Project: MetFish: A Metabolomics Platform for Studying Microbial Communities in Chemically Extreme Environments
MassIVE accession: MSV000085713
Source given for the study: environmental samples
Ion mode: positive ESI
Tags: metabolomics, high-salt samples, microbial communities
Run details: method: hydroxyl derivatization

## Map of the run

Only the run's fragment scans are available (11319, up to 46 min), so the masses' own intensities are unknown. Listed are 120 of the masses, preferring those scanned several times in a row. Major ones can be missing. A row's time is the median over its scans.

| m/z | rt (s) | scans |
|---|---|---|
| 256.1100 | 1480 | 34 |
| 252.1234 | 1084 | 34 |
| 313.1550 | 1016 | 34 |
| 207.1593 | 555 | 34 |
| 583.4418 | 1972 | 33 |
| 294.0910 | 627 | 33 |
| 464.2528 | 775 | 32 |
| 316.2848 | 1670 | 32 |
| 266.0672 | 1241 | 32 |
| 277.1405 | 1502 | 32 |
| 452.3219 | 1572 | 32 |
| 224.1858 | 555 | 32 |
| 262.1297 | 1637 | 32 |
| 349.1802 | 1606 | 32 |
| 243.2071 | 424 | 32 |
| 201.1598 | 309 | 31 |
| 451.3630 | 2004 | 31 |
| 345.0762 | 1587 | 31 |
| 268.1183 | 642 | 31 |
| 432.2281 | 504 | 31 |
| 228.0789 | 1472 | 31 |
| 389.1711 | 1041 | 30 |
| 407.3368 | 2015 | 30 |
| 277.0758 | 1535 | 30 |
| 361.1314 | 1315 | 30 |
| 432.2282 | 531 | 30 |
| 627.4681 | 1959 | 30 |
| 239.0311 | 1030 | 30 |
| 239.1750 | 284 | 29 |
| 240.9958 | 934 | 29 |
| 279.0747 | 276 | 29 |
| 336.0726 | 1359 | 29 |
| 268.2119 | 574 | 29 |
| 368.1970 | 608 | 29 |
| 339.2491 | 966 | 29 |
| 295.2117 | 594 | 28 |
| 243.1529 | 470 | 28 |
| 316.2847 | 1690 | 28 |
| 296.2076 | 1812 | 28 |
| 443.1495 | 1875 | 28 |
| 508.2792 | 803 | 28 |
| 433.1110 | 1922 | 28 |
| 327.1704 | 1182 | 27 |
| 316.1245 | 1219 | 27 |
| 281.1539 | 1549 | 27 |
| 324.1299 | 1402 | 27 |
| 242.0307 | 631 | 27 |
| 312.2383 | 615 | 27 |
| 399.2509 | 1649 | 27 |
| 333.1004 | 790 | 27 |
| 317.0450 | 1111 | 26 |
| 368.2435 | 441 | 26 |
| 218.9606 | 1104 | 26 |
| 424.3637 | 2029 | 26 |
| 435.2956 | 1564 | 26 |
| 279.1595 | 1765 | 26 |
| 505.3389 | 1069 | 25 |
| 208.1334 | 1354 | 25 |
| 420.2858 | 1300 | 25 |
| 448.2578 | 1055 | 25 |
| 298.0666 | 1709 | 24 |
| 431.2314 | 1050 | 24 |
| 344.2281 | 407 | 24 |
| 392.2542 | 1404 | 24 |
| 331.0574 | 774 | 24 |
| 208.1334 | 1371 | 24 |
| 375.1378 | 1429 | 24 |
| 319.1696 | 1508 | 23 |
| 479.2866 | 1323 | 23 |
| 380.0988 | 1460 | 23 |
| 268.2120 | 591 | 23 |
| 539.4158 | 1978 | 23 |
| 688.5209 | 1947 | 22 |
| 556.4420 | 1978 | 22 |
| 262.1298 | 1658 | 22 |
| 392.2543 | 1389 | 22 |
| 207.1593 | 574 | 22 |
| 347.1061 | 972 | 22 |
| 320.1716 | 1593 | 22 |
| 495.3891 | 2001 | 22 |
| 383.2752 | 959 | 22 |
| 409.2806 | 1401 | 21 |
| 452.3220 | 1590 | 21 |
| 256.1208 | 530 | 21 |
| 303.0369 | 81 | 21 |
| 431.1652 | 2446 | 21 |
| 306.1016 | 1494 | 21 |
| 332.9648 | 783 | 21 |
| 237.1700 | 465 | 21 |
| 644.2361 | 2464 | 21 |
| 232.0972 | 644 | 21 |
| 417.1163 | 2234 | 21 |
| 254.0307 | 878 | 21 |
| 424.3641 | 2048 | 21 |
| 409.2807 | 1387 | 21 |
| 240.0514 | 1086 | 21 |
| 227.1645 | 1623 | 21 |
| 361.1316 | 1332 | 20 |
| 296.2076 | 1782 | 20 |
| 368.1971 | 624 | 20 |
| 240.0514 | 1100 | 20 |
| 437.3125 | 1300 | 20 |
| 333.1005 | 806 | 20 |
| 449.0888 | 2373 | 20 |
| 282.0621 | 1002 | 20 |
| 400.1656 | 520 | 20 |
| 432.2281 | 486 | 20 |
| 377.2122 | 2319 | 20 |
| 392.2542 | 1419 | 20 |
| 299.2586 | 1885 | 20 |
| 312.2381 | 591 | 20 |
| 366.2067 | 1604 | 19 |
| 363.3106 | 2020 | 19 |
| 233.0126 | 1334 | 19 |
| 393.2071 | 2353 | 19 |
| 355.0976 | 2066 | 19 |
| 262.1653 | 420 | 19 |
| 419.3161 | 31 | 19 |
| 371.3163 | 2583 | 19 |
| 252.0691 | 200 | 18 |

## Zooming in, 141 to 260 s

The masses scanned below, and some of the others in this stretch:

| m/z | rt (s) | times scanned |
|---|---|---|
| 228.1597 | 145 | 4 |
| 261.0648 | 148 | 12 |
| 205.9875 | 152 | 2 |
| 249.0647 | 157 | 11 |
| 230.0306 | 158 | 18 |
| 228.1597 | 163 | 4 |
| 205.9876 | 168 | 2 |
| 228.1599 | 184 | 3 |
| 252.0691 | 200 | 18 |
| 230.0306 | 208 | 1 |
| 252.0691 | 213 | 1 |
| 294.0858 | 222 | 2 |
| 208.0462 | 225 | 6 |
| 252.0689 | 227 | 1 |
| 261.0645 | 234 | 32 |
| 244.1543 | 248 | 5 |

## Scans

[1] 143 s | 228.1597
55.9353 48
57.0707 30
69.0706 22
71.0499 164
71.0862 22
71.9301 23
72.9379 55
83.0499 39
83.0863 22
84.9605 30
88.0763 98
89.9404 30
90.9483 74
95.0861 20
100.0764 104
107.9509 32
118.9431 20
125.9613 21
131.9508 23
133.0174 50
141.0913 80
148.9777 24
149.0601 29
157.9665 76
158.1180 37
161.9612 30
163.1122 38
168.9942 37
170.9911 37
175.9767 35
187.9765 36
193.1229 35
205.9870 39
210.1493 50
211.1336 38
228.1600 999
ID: The ion is C12H22NO3+. (p = 1.00)

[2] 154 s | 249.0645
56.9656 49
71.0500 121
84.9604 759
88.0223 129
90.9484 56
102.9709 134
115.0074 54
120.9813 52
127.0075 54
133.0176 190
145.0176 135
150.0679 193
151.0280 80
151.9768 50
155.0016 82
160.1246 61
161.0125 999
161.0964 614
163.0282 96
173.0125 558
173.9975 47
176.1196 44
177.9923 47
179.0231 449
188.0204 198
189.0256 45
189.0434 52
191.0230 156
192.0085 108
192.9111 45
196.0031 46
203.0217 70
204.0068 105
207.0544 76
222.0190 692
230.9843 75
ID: Probably not a sample metabolite as such: calcium adduct ion, CaC9H16NO3Na+. (p = 0.63)

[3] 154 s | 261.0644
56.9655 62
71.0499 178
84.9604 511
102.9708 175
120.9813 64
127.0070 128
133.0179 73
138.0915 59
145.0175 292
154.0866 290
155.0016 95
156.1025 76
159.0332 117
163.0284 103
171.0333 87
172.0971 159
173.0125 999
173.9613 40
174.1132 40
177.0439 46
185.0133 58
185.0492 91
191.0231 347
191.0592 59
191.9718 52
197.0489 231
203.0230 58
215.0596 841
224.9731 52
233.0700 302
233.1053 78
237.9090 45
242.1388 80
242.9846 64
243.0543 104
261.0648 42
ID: Probably not a sample metabolite as such: calcium adduct ion, CaC9H17O6+. (p = 0.60)

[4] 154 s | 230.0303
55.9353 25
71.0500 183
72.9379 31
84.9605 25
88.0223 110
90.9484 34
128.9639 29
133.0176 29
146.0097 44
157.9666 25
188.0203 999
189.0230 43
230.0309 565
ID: Best ion formula, uncertain: C9H12NO2S2+. (p = 0.53).
Structure candidates for C9H11NO2S2 [M+H]+, most likely first: CC(=O)C(C(C)=O)=C1SCC(=S)N1C (in silico) (0.13); not listed (0.87)

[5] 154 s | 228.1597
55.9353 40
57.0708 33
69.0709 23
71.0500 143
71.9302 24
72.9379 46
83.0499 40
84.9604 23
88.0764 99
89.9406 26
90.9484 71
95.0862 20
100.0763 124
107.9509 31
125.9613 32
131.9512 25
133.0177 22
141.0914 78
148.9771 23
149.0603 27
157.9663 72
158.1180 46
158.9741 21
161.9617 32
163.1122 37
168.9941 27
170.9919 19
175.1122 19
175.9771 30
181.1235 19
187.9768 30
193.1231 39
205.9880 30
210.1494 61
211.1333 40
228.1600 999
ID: The ion is C12H22NO3+. (p = 1.00)

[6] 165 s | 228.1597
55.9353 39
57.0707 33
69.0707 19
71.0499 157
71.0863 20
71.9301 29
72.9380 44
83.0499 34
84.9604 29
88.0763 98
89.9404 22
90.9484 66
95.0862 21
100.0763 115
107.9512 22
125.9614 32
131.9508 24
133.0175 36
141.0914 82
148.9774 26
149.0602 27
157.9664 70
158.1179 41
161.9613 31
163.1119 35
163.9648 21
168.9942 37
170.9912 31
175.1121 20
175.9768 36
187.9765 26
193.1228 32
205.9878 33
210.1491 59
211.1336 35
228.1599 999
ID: The ion is C12H22NO3+. (p = 1.00)

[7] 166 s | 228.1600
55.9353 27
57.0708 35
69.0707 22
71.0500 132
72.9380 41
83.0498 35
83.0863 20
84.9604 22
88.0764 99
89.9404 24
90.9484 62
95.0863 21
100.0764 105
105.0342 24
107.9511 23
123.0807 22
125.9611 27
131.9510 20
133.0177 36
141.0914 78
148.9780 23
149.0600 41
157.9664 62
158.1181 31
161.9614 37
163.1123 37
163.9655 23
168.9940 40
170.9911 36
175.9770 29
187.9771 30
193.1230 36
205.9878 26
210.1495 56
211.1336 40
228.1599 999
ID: The ion is C12H22NO3+. (p = 1.00)

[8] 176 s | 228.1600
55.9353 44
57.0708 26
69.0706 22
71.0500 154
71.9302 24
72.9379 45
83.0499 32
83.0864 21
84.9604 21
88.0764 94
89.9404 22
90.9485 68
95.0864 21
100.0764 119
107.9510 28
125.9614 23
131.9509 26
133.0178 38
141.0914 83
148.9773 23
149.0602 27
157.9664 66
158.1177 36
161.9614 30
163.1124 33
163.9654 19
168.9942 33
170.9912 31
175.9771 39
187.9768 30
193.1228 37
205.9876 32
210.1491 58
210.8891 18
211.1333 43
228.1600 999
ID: The ion is C12H22NO3+. (p = 1.00)

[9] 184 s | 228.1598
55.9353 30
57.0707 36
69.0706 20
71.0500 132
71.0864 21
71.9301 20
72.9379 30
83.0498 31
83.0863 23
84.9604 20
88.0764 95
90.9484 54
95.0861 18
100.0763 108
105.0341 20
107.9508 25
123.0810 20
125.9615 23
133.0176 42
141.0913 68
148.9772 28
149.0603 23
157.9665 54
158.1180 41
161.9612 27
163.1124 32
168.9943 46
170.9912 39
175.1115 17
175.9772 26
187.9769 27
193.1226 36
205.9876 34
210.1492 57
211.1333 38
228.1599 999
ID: The ion is C12H22NO3+. (p = 1.00)

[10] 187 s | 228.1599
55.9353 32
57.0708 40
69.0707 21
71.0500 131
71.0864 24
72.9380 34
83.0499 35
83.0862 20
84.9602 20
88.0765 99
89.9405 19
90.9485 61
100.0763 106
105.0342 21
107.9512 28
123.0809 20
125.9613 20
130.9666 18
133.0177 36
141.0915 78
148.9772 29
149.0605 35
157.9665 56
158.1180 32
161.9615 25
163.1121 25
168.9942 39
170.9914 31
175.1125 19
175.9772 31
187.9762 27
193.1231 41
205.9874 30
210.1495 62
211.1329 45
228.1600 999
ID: The ion is C12H22NO3+. (p = 1.00)

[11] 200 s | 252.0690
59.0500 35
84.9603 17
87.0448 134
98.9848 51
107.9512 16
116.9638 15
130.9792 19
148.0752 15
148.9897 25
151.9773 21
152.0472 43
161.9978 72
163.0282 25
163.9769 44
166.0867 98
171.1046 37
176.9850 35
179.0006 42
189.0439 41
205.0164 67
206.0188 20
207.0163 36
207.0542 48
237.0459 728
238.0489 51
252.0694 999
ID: Probably not a sample metabolite as such: iron adduct ion, FeC11H18NO2+. (p = 0.61)

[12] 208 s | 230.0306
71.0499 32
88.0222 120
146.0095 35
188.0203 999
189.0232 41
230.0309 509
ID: Best ion formula, uncertain: C9H12NO2S2+. (p = 0.53)

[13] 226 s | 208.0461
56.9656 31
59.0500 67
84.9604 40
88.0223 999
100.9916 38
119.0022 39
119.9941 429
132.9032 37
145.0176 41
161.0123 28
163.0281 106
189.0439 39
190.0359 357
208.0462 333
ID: C7H14NO2S2+; most likely C7H13NO2S2 as [M+H]+. No structure assigned. (p = 0.81).
Structure candidates for C7H13NO2S2 [M+H]+, most likely first: CC(CSC(=S)N(C)C)C(=O)O (in silico) (0.07); 2-(dimethylcarbamothioylsulfanyl)butanoic acid, CCC(SC(=S)N(C)C)C(=O)O (0.03); not listed (0.90)

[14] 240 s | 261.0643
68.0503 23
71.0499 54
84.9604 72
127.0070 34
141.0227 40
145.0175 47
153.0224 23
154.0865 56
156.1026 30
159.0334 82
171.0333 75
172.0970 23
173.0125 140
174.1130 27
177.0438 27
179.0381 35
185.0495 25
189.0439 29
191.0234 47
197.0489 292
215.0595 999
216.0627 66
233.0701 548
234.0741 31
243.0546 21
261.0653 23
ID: Reads as metal adduct ion. (p = 0.62)

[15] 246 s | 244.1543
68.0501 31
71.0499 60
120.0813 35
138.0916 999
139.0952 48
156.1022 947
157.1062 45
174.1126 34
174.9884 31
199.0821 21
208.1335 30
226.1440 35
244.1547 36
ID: The ion is C12H22NO4+. (p = 1.00)

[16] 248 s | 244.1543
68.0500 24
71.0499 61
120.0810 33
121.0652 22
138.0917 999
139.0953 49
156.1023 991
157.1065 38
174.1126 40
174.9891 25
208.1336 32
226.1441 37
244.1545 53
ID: The ion is C12H22NO4+. (p = 1.00)

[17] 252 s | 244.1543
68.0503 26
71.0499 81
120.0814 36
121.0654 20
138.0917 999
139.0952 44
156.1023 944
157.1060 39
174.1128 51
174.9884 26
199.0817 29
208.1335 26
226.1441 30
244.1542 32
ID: The ion is C12H22NO4+. (p = 1.00)

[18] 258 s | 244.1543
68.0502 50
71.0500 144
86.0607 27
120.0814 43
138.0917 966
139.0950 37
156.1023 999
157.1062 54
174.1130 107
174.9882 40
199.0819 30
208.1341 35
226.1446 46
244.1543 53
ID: The ion is C12H22NO4+. (p = 1.00)

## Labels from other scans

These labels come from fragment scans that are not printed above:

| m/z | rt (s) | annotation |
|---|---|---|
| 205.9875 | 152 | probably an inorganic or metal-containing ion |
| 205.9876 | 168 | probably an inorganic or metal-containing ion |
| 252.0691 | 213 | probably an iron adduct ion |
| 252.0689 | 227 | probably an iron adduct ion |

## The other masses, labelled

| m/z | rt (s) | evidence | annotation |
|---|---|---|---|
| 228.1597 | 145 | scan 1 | C12H22NO3+ |
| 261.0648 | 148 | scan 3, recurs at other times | probably a calcium adduct ion (perhaps background, or a peak's tail) |
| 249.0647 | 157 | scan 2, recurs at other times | probably a calcium adduct ion (perhaps background, or a peak's tail) |
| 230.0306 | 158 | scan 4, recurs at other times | tentatively C9H12NO2S2+ (perhaps background, or a peak's tail) |
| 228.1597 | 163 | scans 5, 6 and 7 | C12H22NO3+ |
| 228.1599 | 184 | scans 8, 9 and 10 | C12H22NO3+ |
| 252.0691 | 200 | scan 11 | probably an iron adduct ion |
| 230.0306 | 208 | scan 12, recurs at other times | tentatively C9H12NO2S2+ (perhaps background, or a peak's tail) |
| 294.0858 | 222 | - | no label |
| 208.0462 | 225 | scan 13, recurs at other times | probably C7H13NO2S2 [M+H]+ (perhaps background, or a peak's tail) |
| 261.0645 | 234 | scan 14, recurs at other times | probably a metal adduct ion (perhaps background, or a peak's tail) |
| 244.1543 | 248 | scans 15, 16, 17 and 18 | C12H22NO4+ |